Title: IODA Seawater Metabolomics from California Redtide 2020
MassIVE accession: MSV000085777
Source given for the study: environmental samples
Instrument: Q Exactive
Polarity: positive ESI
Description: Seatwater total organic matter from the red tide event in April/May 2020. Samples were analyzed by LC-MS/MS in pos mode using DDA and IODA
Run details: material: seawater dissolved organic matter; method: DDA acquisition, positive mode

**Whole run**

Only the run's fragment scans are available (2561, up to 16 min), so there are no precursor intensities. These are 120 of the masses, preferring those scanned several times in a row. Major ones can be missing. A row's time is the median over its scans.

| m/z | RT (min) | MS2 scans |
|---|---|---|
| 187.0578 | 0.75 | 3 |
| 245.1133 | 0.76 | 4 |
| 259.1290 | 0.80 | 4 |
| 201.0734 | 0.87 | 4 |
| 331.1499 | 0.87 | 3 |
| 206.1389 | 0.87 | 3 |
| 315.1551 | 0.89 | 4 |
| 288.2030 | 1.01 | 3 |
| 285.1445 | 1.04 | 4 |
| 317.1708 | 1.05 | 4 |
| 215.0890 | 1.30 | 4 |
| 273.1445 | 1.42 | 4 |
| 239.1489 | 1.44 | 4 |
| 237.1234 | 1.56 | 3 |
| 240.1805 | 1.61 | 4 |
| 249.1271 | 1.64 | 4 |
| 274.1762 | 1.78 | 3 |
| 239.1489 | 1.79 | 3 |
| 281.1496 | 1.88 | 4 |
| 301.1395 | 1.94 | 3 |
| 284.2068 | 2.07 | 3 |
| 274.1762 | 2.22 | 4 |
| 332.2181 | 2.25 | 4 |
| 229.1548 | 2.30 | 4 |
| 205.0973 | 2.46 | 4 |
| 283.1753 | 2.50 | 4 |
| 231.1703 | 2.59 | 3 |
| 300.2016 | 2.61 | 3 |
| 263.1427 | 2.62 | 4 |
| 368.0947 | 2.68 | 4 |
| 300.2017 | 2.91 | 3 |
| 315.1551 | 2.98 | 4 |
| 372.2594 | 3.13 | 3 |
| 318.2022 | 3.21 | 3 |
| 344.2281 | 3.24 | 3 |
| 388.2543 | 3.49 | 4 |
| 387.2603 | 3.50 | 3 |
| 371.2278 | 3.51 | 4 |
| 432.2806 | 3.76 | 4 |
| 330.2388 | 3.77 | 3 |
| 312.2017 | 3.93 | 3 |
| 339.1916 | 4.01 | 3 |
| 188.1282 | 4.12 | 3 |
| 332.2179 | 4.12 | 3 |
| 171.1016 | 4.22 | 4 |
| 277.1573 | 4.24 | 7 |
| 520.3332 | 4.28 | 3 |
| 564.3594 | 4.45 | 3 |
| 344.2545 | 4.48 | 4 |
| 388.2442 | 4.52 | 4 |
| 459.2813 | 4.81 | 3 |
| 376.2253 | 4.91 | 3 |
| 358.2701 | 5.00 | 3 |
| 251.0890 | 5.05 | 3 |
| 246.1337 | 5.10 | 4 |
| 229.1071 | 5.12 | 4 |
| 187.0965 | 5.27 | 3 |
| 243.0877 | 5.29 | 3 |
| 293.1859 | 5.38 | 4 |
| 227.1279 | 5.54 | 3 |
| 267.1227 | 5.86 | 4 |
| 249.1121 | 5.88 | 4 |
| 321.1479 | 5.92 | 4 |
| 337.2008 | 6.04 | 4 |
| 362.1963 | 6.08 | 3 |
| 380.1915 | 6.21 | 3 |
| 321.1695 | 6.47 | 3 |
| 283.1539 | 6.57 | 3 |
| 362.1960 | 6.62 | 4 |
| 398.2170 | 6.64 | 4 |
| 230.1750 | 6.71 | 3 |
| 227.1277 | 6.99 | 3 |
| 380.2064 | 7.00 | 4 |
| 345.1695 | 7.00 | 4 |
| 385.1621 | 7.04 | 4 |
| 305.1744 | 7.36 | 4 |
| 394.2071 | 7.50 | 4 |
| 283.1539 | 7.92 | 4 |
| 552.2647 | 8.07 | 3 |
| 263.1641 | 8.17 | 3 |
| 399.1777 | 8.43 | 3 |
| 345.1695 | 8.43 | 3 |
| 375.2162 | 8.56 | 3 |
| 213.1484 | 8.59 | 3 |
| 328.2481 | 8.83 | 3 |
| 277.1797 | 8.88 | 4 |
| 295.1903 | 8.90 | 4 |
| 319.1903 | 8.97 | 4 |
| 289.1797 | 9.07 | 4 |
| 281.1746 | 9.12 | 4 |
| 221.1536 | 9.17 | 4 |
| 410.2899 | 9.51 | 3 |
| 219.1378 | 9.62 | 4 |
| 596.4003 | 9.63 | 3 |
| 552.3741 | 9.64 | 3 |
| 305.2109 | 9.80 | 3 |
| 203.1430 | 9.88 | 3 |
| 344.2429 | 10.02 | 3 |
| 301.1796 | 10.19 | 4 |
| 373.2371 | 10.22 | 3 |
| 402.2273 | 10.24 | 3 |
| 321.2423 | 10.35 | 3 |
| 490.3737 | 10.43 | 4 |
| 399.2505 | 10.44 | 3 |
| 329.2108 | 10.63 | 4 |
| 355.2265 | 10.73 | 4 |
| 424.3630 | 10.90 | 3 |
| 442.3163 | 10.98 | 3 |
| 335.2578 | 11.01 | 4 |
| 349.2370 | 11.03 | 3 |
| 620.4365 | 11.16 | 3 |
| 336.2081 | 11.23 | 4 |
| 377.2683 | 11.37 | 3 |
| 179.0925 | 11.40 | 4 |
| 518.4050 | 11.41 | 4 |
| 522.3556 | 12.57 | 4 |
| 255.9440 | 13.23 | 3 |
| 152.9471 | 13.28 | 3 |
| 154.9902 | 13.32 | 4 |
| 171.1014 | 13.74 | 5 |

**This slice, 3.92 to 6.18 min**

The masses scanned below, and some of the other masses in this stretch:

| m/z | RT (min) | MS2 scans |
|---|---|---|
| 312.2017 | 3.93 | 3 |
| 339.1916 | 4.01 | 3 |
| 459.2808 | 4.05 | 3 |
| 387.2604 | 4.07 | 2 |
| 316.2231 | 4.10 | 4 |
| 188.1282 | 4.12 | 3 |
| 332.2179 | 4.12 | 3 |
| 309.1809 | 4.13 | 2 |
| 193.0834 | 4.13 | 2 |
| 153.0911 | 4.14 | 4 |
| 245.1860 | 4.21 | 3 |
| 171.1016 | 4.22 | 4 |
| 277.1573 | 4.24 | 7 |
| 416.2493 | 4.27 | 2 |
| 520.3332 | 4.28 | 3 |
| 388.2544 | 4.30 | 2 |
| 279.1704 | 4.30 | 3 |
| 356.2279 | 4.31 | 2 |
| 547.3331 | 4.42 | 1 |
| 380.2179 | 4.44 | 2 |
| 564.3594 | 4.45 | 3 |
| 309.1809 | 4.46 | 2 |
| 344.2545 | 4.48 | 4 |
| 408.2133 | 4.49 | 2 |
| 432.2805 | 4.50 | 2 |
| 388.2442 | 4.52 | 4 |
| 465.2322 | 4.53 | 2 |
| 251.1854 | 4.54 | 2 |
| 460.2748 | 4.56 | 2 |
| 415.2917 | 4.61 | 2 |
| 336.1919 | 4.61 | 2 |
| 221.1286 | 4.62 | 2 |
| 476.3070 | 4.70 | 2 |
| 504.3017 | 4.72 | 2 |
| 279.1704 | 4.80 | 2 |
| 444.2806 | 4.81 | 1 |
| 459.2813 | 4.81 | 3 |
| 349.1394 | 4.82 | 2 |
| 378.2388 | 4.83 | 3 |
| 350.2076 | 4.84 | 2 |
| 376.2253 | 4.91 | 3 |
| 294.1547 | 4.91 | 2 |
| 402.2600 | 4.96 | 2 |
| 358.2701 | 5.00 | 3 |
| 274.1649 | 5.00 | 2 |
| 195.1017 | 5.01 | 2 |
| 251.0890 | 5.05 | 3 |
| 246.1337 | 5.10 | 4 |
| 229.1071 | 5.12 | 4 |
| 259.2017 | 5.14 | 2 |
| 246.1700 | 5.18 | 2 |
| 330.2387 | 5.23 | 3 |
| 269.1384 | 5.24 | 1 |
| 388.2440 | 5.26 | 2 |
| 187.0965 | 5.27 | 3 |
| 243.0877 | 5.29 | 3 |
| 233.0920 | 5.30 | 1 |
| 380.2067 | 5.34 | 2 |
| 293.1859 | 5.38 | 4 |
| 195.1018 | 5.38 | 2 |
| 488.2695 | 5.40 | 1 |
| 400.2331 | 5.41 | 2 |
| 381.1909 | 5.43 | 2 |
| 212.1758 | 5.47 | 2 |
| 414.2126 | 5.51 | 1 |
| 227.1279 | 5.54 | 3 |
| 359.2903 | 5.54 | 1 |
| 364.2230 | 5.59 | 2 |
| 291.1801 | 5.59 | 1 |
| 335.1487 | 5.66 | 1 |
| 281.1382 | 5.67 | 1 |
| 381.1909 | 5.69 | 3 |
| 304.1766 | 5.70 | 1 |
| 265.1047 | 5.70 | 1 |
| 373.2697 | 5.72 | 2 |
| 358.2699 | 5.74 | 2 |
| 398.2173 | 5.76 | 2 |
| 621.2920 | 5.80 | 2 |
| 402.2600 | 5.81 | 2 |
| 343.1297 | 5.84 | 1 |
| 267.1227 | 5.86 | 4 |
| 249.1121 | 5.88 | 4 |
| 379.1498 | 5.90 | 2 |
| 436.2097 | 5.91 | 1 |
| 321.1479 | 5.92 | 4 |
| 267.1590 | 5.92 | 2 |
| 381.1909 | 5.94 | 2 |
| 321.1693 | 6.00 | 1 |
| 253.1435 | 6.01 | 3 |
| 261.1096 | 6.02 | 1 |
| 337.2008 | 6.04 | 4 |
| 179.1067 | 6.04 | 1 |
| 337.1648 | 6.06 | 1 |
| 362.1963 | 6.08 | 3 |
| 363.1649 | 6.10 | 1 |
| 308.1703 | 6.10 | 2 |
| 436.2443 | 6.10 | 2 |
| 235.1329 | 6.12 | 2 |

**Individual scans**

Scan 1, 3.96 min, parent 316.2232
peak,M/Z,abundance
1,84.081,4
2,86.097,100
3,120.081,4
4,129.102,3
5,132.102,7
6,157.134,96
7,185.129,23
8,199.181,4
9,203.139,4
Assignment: Likely formula C15H29N3O4 ([M+H]+, ion C15H30N3O4+).
Annotated peaks: m/z 203.139 C9H19N2O3+; m/z 199.181 C11H23N2O+; m/z 185.129 C9H17N2O2+; m/z 157.134 C8H17N2O+; m/z 132.102 C6H14NO2+; m/z 86.097 C5H12N+
Possible structures for C15H29N3O4 [M+H]+ (probability): 0.08 Ala-Ile-Ile, CCC(C)C(NC(=O)C(NC(=O)C(C)N)C(C)CC)C(=O)O; 0.06 Ala-Ile-Leu, CCC(C)C(NC(=O)C(C)N)C(=O)NC(CC(C)C)C(=O)O; 0.05 Ala-Leu-Ile, CCC(C)C(NC(=O)C(CC(C)C)NC(=O)C(C)N)C(=O)O; 0.03 Ala-Leu-Leu, CC(C)CC(NC(=O)C(CC(C)C)NC(=O)C(C)N)C(=O)O; 0.78 not listed

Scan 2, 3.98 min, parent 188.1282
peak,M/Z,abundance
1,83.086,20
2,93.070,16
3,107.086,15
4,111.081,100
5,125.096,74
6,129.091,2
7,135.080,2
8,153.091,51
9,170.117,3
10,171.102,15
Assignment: The ion is C9H18NO3+. Class: Lactones.
Annotated peaks: m/z 171.102 C9H15O3+ (NH3 lost); m/z 153.091 C9H13O2+ (H2O + NH3 lost); m/z 125.096 C8H13O+ (CH5NO2 lost); m/z 111.081 C7H11O+ (C2H7NO2 lost); m/z 107.086 C8H11+; m/z 93.070 C7H9+; m/z 83.086 C6H11+

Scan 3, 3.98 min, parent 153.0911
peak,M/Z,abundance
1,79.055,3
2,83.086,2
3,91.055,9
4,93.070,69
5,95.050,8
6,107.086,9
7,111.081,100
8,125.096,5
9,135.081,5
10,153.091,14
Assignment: The ion is C9H13O2+.
Annotated peaks: m/z 153.091 C9H13O2+ (precursor); m/z 125.096 C8H13O+ (CO lost); m/z 111.081 C7H11O+ (C2H2O lost); m/z 107.086 C8H11+ (CH2O2 lost); m/z 95.050 C6H7O+ (C3H6O lost); m/z 93.070 C7H9+ (C2H4O2 lost); m/z 91.055 C7H7+ (C2H6O2 lost)

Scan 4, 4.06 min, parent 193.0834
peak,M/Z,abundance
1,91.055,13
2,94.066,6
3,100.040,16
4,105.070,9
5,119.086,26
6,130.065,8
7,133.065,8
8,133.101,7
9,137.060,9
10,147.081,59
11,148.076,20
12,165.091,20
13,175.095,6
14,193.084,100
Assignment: Likely formula C9H14O3 ([M+Na]+, ion C9H14NaO3+).

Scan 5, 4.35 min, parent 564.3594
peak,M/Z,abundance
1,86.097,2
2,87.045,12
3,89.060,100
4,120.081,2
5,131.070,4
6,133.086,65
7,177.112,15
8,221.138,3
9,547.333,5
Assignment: Neutral formula C24H50O13 ([M+NH4]+); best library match dodecaethylene glycol, SMILES C(COCCOCCOCCO)OCCOCCOCCOCCOCCOCCOCCOCCO. Stereochemistry is not determined.
Annotated peaks: m/z 547.333 C24H51O13+ (NH3 lost); m/z 221.138 C10H21O5+; m/z 177.112 C8H17O4+; m/z 131.070 C6H11O3+; m/z 89.060 C4H9O2+; m/z 87.045 C4H7O2+

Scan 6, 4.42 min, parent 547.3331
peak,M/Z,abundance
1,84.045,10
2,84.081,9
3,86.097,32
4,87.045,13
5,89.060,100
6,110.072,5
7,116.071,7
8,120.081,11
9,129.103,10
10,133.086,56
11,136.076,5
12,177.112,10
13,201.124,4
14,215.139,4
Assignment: Elutes with scan 5, and together they fit one molecule, C24H50O13, as [M+NH4]+ there and [M+H]+ here. From this scan alone: Low-mass fragments fit 129.103 C6H13N2O+, 120.081 C8H10N+, 116.071 C5H10NO2+, 110.072 C5H8N3+, 89.060 C4H9O2+, 87.045 C4H7O2+, 86.097 C5H12N+, 84.081 C5H10N+, 84.045 C4H6NO+. Possible markers: 89.060 (polyethylene glycol unit), 86.097 (leucine or isoleucine immonium). No confident formula. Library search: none.

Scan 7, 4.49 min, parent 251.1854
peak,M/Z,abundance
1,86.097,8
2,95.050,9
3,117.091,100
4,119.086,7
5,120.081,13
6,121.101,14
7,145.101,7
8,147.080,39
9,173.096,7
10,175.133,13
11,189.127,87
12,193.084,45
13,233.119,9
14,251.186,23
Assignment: Low-mass fragments fit 120.081 C8H10N+, 117.091 C6H13O2+, 86.097 C5H12N+. No confident formula. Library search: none.

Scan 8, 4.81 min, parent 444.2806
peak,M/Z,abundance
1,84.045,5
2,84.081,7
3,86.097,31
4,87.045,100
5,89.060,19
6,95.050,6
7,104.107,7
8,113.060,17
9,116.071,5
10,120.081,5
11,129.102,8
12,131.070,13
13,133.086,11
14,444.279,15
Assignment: The ion is C19H42NO10+. This scan alone may not settle the call.
Annotated peaks: m/z 444.279 C19H42NO10+ (precursor); m/z 131.070 C6H11O3+; m/z 113.060 C6H9O2+; m/z 95.050 C6H7O+; m/z 89.060 C4H9O2+; m/z 87.045 C4H7O2+

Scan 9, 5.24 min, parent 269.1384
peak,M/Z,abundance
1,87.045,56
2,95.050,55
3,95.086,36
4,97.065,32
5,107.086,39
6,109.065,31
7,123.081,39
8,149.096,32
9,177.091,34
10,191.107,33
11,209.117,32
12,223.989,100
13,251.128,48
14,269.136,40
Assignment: The ion is C14H21O5+.
Annotated peaks: m/z 269.136 C14H21O5+ (precursor); m/z 251.128 C14H19O4+ (H2O lost); m/z 209.117 C12H17O3+ (C2H4O2 lost); m/z 191.107 C12H15O2+ (C2H6O3 lost); m/z 177.091 C11H13O2+ (C3H8O3 lost); m/z 149.096 C10H13O+; m/z 109.065 C7H9O+; m/z 107.086 C8H11+; m/z 97.065 C6H9O+; m/z 95.086 C7H11+; m/z 95.050 C6H7O+; m/z 87.045 C4H7O2+

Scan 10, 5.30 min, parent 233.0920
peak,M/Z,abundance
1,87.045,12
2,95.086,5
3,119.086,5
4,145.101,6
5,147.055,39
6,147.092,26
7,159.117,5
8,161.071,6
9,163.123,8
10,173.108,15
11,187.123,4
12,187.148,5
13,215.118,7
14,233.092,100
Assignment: Likely formula C12H12N2O3 ([M+H]+, ion C12H13N2O3+). This scan alone may not settle the call.
Annotated peaks: m/z 233.092 C12H13N2O3+ (precursor); m/z 161.071 C9H9N2O+ (C3H4O2 lost); m/z 147.092 C9H11N2+ (C3H2O3 lost); m/z 147.055 C8H7N2O+ (C4H6O2 lost); m/z 119.086 C9H11+; m/z 87.045 C4H7O2+
Possible structures for C12H12N2O3 [M+H]+ (probability): 0.21 methyl 3-(4-oxoquinazolin-3-yl)propanoate, COC(=O)CCn1cnc2ccccc2c1=O; 0.79 not listed

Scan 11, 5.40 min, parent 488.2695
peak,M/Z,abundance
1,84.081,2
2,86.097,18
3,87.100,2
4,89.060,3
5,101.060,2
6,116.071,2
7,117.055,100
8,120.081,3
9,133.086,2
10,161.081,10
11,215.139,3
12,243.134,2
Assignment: [M+NH4]+ of C20H38O12; a weak lead is COC(=O)COCCOCCOCCOCCOCCOCCOCCOCC(=O)OC or something close to it.
Annotated peaks: m/z 161.081 C7H13O4+; m/z 117.055 C5H9O3+
Possible structures for C20H38O12 [M+NH4]+ (probability): 0.10 COC(=O)COCCOCCOCCOCCOCCOCCOCCOCC(=O)OC; 0.09 O=C(O)CCOCCOCCOCCOCCOCCOCCOCCOCCC(=O)O; 0.81 not listed

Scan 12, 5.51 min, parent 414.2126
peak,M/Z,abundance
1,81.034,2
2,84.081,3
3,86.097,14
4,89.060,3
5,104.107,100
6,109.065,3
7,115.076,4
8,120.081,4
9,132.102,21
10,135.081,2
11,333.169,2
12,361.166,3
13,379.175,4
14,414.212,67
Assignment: Tentative composition C20H32NO8+. This ion alone may not settle the call.
Annotated peaks: m/z 414.212 C20H32NO8+ (precursor); m/z 379.175 C20H27O7+ (H2O + NH3 lost); m/z 132.102 C6H14NO2+; m/z 120.081 C8H10N+; m/z 104.107 C5H14NO+; m/z 86.097 C5H12N+

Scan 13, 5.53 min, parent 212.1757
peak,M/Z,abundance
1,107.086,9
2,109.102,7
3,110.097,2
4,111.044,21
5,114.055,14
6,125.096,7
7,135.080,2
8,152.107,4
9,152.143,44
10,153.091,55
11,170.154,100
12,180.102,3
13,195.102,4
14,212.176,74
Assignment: Tentative composition C11H22N3O+.
Annotated peaks: m/z 212.176 C11H22N3O+ (precursor); m/z 170.154 C10H20NO+ (CH2N2 lost); m/z 152.143 C10H18N+ (CH4N2O lost); m/z 152.107 C9H14NO+ (C2H8N2 lost); m/z 125.096 C8H13O+ (C3H9N3 lost); m/z 109.102 C8H13+; m/z 107.086 C8H11+

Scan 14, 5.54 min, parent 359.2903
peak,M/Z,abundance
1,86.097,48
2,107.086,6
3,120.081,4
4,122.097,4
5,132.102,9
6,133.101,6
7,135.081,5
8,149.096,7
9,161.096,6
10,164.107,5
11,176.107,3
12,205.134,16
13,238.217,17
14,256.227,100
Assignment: Formula candidates: C19H39N2O4+, score 0.65. If right, neutral C19H38N2O4, [M+H]+. Assuming C19H39N2O4+: peaks explained: 256.227 C15H30NO2+, 238.217 C15H28NO+, 164.107 C10H14NO+, 161.096 C11H13O+, 149.096 C10H13O+, 132.102 C6H14NO2+, 107.086 C8H11+, 86.097 C5H12N+. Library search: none.

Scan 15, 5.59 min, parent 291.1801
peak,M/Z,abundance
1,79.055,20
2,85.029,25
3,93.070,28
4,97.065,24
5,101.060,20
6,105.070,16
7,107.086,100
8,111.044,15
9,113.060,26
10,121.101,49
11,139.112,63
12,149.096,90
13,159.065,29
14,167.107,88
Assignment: Likely formula C14H26O6 ([M+H]+, ion C14H27O6+).
Annotated peaks: m/z 159.065 C7H11O4+; m/z 149.096 C10H13O+; m/z 139.112 C9H15O+; m/z 113.060 C6H9O2+; m/z 111.044 C6H7O2+; m/z 107.086 C8H11+; m/z 105.070 C8H9+; m/z 101.060 C5H9O2+; m/z 97.065 C6H9O+; m/z 93.070 C7H9+; m/z 85.029 C4H5O2+; m/z 79.055 C6H7+

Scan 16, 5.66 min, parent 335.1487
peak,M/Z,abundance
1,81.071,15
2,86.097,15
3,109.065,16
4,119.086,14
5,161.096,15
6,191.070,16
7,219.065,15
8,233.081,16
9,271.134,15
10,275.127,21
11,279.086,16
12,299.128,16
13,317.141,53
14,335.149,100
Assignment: Losses from the precursor: 2 H2O to 299.128, C4H8 to 279.086, C2H4O2 to 275.127, CH2O2 + H2O to 271.134. Low-mass fragments fit 119.086 C9H11+, 109.065 C7H9O+, 86.097 C5H12N+, 81.071 C6H9+. Possible markers: 86.097 (leucine or isoleucine immonium). No confident formula. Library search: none.

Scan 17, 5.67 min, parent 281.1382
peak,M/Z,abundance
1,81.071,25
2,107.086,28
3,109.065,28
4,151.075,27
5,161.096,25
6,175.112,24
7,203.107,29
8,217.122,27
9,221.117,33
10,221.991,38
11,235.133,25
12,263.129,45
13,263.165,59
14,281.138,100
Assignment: Likely formula C15H20O5 ([M+H]+, ion C15H21O5+).
Annotated peaks: m/z 281.138 C15H21O5+ (precursor); m/z 263.129 C15H19O4+ (H2O lost); m/z 235.133 C14H19O3+ (CH2O2 lost); m/z 221.117 C13H17O3+ (C2H4O2 lost); m/z 217.122 C14H17O2+ (CH2O2 + H2O lost); m/z 203.107 C13H15O2+ (C2H6O3 lost); m/z 175.112 C12H15O+; m/z 161.096 C11H13O+; m/z 151.075 C9H11O2+; m/z 109.065 C7H9O+; m/z 107.086 C8H11+; m/z 81.071 C6H9+

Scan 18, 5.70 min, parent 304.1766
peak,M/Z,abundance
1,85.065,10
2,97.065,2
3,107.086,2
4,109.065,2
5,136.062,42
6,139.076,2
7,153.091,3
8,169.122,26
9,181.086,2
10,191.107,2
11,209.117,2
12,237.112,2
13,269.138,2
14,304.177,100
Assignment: Low-mass fragments fit 169.122 C10H17O2+, 136.062 C5H6N5+, 109.065 C7H9O+, 107.086 C8H11+, 97.065 C6H9O+, 85.065 C5H9O+. Possible markers: 136.062 (protonated adenine). Formula candidates: C15H22N5O2+, score 0.11. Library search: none.

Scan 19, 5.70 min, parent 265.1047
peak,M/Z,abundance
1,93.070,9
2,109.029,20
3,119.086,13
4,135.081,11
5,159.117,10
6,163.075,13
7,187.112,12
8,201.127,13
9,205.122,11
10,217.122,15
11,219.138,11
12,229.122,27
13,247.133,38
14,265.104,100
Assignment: The ion is C12H18NaO5+. This ion alone may not settle the call.
Annotated peaks: m/z 265.104 C12H18NaO5+ (precursor); m/z 163.075 C10H11O2+; m/z 119.086 C9H11+; m/z 109.029 C6H5O2+; m/z 93.070 C7H9+

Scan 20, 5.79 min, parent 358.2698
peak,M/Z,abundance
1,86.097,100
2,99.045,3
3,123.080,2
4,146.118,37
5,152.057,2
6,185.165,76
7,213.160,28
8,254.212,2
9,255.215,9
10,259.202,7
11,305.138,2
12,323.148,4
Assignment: [M+H]+ of C18H35N3O4; a weak lead is Leu-Leu-Ile, CCC(C)C(NC(=O)C(CC(C)C)NC(=O)C(N)CC(C)C)C(=O)O or something close to it.
Annotated peaks: m/z 259.202 C13H27N2O3+ (C5H9NO lost); m/z 213.160 C11H21N2O2+; m/z 185.165 C10H21N2O+; m/z 146.118 C7H16NO2+; m/z 86.097 C5H12N+

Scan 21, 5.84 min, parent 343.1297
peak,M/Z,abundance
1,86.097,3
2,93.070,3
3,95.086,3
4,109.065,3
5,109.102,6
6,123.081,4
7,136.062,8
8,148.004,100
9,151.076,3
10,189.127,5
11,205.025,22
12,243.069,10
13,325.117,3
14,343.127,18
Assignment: Tentative composition C13H24N2NaO5S+.
Annotated peaks: m/z 343.127 C13H24N2NaO5S+ (precursor); m/z 243.069 C11H15O4S+; m/z 205.025 C4H10N2NaO4S+; m/z 109.102 C8H13+
Possible structures for C13H24N2O5S [M+Na]+ (probability): 0.11 CCCCCCC=CC(=O)NCC(=O)NCCS(=O)(=O)O (in silico); 0.89 not listed

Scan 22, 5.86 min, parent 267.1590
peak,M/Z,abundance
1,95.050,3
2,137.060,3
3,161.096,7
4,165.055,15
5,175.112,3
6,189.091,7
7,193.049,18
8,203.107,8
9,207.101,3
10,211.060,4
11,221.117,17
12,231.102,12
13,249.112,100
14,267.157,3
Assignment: The ion is C15H23O4+. Much of the strong signal is not assigned to this ion.

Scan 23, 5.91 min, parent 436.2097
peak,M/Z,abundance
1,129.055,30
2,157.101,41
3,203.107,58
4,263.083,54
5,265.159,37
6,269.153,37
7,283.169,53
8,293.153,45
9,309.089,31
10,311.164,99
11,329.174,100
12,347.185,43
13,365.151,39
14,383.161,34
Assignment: Likely calcium adduct ion: CaC17H36N2O8+.

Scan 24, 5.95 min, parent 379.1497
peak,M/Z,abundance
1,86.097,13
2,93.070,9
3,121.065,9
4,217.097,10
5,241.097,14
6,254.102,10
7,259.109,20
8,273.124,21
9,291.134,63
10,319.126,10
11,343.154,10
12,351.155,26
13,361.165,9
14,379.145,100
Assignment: Losses from the precursor: CO to 351.155, C6H10O5 to 217.097. Low-mass fragments fit 121.065 C8H9O+, 93.070 C7H9+, 86.097 C5H12N+. Possible markers: 86.097 (leucine or isoleucine immonium). Formula candidates: C18H23N2O7+, score 0.49. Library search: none.

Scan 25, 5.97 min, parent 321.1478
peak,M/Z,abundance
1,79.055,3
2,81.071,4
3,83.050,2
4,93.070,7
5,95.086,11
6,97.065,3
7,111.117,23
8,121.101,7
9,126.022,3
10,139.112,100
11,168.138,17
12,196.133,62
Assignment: Tentative composition C13H25N2O5S+. Class: Carboxylic acids and derivatives.
Annotated peaks: m/z 196.133 C11H18NO2+; m/z 168.138 C10H18NO+; m/z 139.112 C9H15O+; m/z 111.117 C8H15+; m/z 95.086 C7H11+; m/z 93.070 C7H9+; m/z 81.071 C6H9+
Possible structures for C13H24N2O5S [M+H]+ (probability): 0.14 CCCCCCC=CC(=O)NCC(=O)NCCS(=O)(=O)O (in silico); 0.86 not listed

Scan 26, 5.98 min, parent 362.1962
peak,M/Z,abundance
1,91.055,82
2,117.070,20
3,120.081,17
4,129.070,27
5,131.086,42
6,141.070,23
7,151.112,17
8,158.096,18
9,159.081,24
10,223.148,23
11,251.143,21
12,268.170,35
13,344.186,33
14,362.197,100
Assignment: The ion is C20H28NO5+.
Annotated peaks: m/z 362.197 C20H28NO5+ (precursor); m/z 344.186 C20H26NO4+ (H2O lost); m/z 268.170 C18H22NO+ (C2H6O4 lost); m/z 251.143 C18H19O+; m/z 223.148 C17H19+; m/z 159.081 C11H11O+; m/z 158.096 C11H12N+; m/z 151.112 C10H15O+; m/z 141.070 C11H9+; m/z 129.070 C10H9+; m/z 120.081 C8H10N+; m/z 117.070 C9H9+; m/z 91.055 C7H7+

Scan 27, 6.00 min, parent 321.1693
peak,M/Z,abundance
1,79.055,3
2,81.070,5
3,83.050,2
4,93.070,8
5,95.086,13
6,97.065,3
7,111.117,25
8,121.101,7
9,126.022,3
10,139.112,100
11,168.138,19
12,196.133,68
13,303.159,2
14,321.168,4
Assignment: Tentative composition C18H25O5+. This scan alone may not settle the call.
Annotated peaks: m/z 321.168 C18H25O5+ (precursor); m/z 139.112 C9H15O+; m/z 111.117 C8H15+; m/z 95.086 C7H11+; m/z 93.070 C7H9+; m/z 81.070 C6H9+

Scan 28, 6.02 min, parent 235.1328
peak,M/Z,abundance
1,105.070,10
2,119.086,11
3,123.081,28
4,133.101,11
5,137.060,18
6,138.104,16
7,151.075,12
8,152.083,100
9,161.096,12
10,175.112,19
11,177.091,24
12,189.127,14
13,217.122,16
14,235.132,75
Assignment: The ion is C14H19O3+.
Annotated peaks: m/z 235.132 C14H19O3+ (precursor); m/z 217.122 C14H17O2+ (H2O lost); m/z 189.127 C13H17O+ (CH2O2 lost); m/z 177.091 C11H13O2+ (C3H6O lost); m/z 175.112 C12H15O+ (C2H4O2 lost); m/z 161.096 C11H13O+ (C3H6O2 lost); m/z 152.083 C9H12O2+•; m/z 151.075 C9H11O2+ (C5H8O lost); m/z 137.060 C8H9O2+ (C6H10O lost); m/z 119.086 C9H11+; m/z 105.070 C8H9+

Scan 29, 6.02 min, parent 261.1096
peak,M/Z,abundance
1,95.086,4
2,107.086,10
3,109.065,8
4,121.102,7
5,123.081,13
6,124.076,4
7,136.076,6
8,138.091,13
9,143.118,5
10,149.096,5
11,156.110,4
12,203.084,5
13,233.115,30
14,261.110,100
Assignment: Losses from the precursor: CO to 233.115. Formula candidates: C11H13N6O2+, score 0.66. Assuming C11H13N6O2+: fragment formulas: 233.115 C10H13N6O+, 138.091 C8H12NO+, 136.076 C8H10NO+, 124.076 C7H10NO+, 109.065 C7H9O+, 95.086 C7H11+. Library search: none.

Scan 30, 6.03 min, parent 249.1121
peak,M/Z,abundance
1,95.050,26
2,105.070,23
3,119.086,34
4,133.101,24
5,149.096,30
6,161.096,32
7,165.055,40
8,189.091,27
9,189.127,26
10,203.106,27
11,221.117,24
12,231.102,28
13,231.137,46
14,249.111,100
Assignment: The ion is C14H17O4+.
Annotated peaks: m/z 249.111 C14H17O4+ (precursor); m/z 231.102 C14H15O3+ (H2O lost); m/z 221.117 C13H17O3+ (CO lost); m/z 203.106 C13H15O2+ (CH2O2 lost); m/z 189.091 C12H13O2+ (C2H4O2 lost); m/z 165.055 C9H9O3+ (C5H8O lost); m/z 161.096 C11H13O+ (C3H4O3 lost); m/z 149.096 C10H13O+; m/z 119.086 C9H11+; m/z 105.070 C8H9+; m/z 95.050 C6H7O+

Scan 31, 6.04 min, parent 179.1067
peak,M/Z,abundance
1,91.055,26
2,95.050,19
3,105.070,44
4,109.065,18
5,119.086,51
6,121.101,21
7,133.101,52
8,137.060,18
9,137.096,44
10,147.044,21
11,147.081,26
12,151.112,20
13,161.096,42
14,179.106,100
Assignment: The ion is C11H15O2+.
Annotated peaks: m/z 179.106 C11H15O2+ (precursor); m/z 161.096 C11H13O+ (H2O lost); m/z 151.112 C10H15O+ (CO lost); m/z 147.081 C10H11O+ (CH4O lost); m/z 137.096 C9H13O+ (C2H2O lost); m/z 137.060 C8H9O2+ (C3H6 lost); m/z 119.086 C9H11+ (C2H4O2 lost); m/z 109.065 C7H9O+ (C4H6O lost); m/z 105.070 C8H9+ (C3H6O2 lost); m/z 95.050 C6H7O+ (C5H8O lost); m/z 91.055 C7H7+ (C4H8O2 lost)

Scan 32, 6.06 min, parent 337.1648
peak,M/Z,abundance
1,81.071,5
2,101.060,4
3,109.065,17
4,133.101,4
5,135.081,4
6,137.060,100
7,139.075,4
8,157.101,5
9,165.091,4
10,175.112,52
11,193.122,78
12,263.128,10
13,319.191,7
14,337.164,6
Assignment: Likely formula C18H24O6 ([M+H]+, ion C18H25O6+).
Annotated peaks: m/z 337.164 C18H25O6+ (precursor); m/z 263.128 C15H19O4+ (C3H6O2 lost); m/z 193.122 C12H17O2+; m/z 175.112 C12H15O+; m/z 165.091 C10H13O2+; m/z 157.101 C12H13+; m/z 139.075 C8H11O2+; m/z 137.060 C8H9O2+; m/z 109.065 C7H9O+; m/z 81.071 C6H9+

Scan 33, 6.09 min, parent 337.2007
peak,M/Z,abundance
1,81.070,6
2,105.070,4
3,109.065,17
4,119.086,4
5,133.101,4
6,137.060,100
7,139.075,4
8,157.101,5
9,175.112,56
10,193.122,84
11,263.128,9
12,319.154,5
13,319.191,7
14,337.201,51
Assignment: Tentative composition C19H29O5+.
Annotated peaks: m/z 337.201 C19H29O5+ (precursor); m/z 319.191 C19H27O4+ (H2O lost); m/z 263.128 C15H19O4+ (C4H10O lost); m/z 193.122 C12H17O2+; m/z 175.112 C12H15O+; m/z 157.101 C12H13+; m/z 139.075 C8H11O2+; m/z 137.060 C8H9O2+; m/z 119.086 C9H11+; m/z 109.065 C7H9O+; m/z 81.070 C6H9+

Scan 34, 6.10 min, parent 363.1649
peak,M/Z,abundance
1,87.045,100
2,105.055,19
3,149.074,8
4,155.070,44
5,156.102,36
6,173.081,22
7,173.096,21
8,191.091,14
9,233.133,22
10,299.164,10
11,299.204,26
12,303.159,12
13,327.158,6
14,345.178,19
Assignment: Likely CC(O)CC(=O)OC(C)CC(=O)OC(C)CC(=O)OC(C)CC(=O)O (C16H26O9, [M+H]+).
Annotated peaks: m/z 191.091 C8H15O5+; m/z 173.096 C12H13O+; m/z 173.081 C8H13O4+; m/z 155.070 C8H11O3+; m/z 105.055 C4H9O3+; m/z 87.045 C4H7O2+
Possible structures for C16H26O9 [M+H]+ (probability): 0.71 CC(O)CC(=O)OC(C)CC(=O)OC(C)CC(=O)OC(C)CC(=O)O; 0.29 not listed

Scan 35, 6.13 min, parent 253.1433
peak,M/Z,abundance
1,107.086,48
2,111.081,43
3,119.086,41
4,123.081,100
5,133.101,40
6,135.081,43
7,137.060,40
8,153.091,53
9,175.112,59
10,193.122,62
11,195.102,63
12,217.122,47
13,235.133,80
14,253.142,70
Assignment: The ion is C14H21O4+.
Annotated peaks: m/z 253.142 C14H21O4+ (precursor); m/z 235.133 C14H19O3+ (H2O lost); m/z 217.122 C14H17O2+ (2 H2O lost); m/z 195.102 C11H15O3+ (C3H6O lost); m/z 193.122 C12H17O2+ (C2H4O2 lost); m/z 175.112 C12H15O+ (C2H6O3 lost); m/z 153.091 C9H13O2+; m/z 137.060 C8H9O2+; m/z 119.086 C9H11+; m/z 111.081 C7H11O+; m/z 107.086 C8H11+

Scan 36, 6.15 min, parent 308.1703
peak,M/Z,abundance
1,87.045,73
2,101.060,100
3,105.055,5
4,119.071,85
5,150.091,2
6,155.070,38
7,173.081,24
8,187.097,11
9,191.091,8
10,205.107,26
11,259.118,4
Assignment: Tentatively COC(=O)CC(C)OC(=O)CC(C)OC(=O)CC(C)O (C13H22O7, [M+NH4]+).
Annotated peaks: m/z 205.107 C9H17O5+; m/z 191.091 C8H15O5+; m/z 187.097 C9H15O4+; m/z 173.081 C8H13O4+; m/z 155.070 C8H11O3+; m/z 119.071 C5H11O3+; m/z 105.055 C4H9O3+; m/z 101.060 C5H9O2+; m/z 87.045 C4H7O2+
Possible structures for C13H22O7 [M+NH4]+ (probability): 0.51 COC(=O)CC(C)OC(=O)CC(C)OC(=O)CC(C)O; 0.49 not listed

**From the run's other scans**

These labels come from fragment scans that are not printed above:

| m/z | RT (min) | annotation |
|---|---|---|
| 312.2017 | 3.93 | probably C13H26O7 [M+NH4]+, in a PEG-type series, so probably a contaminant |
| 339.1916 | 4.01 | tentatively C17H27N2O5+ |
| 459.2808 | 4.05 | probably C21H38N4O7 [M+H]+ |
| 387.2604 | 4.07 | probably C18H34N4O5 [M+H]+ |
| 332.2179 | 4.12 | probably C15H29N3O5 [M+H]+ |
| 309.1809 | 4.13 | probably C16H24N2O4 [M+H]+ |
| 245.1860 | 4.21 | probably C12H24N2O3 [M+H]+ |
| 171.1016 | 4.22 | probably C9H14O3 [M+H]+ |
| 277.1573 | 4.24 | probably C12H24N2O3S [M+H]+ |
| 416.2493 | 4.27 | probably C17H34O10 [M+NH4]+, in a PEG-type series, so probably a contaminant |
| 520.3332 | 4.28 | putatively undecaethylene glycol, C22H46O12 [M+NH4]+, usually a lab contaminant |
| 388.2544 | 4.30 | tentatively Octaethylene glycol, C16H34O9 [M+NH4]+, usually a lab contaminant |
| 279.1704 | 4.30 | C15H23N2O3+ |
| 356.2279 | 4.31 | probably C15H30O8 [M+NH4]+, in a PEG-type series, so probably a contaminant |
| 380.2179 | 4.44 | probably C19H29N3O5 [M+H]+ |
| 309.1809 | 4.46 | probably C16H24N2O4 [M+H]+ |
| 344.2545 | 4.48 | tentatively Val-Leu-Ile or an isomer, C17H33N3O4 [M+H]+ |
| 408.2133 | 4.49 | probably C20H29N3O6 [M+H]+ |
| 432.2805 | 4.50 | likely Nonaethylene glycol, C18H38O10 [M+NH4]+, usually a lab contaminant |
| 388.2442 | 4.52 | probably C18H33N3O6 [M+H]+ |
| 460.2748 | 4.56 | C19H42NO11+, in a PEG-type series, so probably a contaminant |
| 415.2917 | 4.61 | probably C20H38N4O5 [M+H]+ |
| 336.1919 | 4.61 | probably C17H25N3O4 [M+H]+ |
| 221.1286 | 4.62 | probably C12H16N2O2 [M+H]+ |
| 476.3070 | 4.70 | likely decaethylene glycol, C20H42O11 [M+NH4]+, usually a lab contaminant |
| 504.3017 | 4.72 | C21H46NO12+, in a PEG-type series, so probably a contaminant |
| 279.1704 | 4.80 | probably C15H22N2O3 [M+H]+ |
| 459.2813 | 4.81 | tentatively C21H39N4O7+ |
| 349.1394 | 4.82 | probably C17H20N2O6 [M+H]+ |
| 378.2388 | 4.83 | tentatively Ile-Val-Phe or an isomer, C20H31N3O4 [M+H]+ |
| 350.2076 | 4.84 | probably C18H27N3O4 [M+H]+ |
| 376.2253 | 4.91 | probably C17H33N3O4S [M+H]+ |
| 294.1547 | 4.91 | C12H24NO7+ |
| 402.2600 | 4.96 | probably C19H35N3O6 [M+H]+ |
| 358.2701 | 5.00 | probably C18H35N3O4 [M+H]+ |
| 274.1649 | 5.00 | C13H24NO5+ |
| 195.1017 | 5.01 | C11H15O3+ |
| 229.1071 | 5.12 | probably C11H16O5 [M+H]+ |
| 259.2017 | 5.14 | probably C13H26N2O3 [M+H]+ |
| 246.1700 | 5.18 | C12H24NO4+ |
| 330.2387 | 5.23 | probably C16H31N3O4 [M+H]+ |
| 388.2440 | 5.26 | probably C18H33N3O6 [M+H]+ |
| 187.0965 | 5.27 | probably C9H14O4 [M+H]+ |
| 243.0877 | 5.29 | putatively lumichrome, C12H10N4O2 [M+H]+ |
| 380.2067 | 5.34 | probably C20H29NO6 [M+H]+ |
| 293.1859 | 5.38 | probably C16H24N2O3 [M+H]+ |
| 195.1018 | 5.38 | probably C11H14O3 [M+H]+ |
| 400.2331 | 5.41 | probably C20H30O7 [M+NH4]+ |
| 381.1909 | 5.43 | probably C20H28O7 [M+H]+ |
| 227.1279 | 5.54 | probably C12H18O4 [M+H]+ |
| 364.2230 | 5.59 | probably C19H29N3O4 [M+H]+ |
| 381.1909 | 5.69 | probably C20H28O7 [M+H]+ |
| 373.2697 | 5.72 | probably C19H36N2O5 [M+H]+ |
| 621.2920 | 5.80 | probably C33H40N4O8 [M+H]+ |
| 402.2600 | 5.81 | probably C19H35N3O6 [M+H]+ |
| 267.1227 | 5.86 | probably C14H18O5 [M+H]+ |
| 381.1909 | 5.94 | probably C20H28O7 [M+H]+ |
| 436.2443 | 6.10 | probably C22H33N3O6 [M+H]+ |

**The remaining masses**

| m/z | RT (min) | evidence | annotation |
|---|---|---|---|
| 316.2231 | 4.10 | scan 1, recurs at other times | probably C15H29N3O4 [M+H]+ (perhaps background, or a peak's tail) |
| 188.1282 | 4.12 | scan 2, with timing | probably [M+NH4]+ of the molecule that gives 193.0834 (C9H14O3) |
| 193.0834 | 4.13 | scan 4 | probably C9H14O3 [M+Na]+ |
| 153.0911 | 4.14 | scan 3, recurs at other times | C9H13O2+ (perhaps background, or a peak's tail) |
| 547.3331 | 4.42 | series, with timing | probably [M+H]+ of the molecule that gives 564.3594 (putatively dodecaethylene glycol), usually a lab contaminant |
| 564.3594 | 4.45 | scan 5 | putatively dodecaethylene glycol, C24H50O13 [M+NH4]+, usually a lab contaminant |
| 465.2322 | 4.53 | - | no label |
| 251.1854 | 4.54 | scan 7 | no label |
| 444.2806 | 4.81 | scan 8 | probably C19H42NO10+, in a PEG-type series, so probably a contaminant |
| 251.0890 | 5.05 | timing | probably [M+Na]+ of the molecule that gives 229.1071 (C11H16O5) |
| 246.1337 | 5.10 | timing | probably [M+NH4]+ of the molecule that gives 229.1071 (C11H16O5) |
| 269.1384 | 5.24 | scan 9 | C14H21O5+ |
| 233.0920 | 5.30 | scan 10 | probably C12H12N2O3 [M+H]+ |
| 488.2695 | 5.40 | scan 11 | tentatively COC(=O)COCCOCCOCCOCCOCCOCCOCCOCC(=O)OC or an isomer, C20H38O12 [M+NH4]+, usually a lab contaminant |
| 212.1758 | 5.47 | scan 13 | tentatively C11H22N3O+ |
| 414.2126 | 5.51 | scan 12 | tentatively C20H32NO8+ |
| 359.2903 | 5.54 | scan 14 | no label |
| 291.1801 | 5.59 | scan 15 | probably C14H26O6 [M+H]+ |
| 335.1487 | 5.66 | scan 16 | no label |
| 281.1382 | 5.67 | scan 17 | probably C15H20O5 [M+H]+ |
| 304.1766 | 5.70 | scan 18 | no label |
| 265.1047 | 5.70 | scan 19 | probably C12H18NaO5+ |
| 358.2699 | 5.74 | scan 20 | tentatively Leu-Leu-Ile or an isomer, C18H35N3O4 [M+H]+ |
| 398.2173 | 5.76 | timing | probably [M+NH4]+ of the molecule that gives 381.1909 (C20H28O7) |
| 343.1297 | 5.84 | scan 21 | tentatively C13H24N2NaO5S+ |
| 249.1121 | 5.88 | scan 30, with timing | probably [M+H-H2O]+ of the molecule that gives 267.1227 (C14H18O5) |
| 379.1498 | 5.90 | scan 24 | no label |
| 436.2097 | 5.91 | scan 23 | probably a calcium adduct ion |
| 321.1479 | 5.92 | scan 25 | tentatively C13H25N2O5S+ |
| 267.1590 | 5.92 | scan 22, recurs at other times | probably C15H23O4+ (the spectrum may be mixed) (perhaps background, or a peak's tail) |
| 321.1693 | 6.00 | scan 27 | tentatively C18H25O5+ |
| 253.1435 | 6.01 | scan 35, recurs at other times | C14H21O4+ (perhaps background, or a peak's tail) |
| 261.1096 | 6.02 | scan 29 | no label |
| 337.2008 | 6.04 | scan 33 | tentatively C19H29O5+ |
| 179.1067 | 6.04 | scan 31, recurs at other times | C11H15O2+ (perhaps background, or a peak's tail) |
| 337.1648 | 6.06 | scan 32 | probably C18H24O6 [M+H]+ |
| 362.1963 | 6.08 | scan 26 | C20H28NO5+ |
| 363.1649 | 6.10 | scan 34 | likely CC(O)CC(=O)OC(C)CC(=O)OC(C)CC(=O)OC(C)CC(=O)O, C16H26O9 [M+H]+ |
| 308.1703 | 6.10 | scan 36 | tentatively COC(=O)CC(C)OC(=O)CC(C)OC(=O)CC(C)O, C13H22O7 [M+NH4]+ |
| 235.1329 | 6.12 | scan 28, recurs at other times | C14H19O3+ (perhaps background, or a peak's tail) |

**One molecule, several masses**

- At 4.13 min, 2 masses probably come from one molecule, C9H14O3: 193.0834 [M+Na]+ and 188.1282 [M+NH4]+.
- At 4.45 min, 2 masses probably come from one molecule, putatively dodecaethylene glycol (C24H50O13), usually a lab contaminant: 564.3594 [M+NH4]+ and 547.3331 [M+H]+.
- At 5.12 min, 3 masses probably come from one molecule, C11H16O5: 229.1071 [M+H]+, 251.0890 [M+Na]+ and 246.1337 [M+NH4]+.
- At 5.69 min, 2 masses probably come from one molecule, C20H28O7: 381.1909 [M+H]+ and 398.2173 [M+NH4]+.
- At 5.86 min, 2 masses probably come from one molecule, C14H18O5: 267.1227 [M+H]+ and 249.1121 [M+H-H2O]+.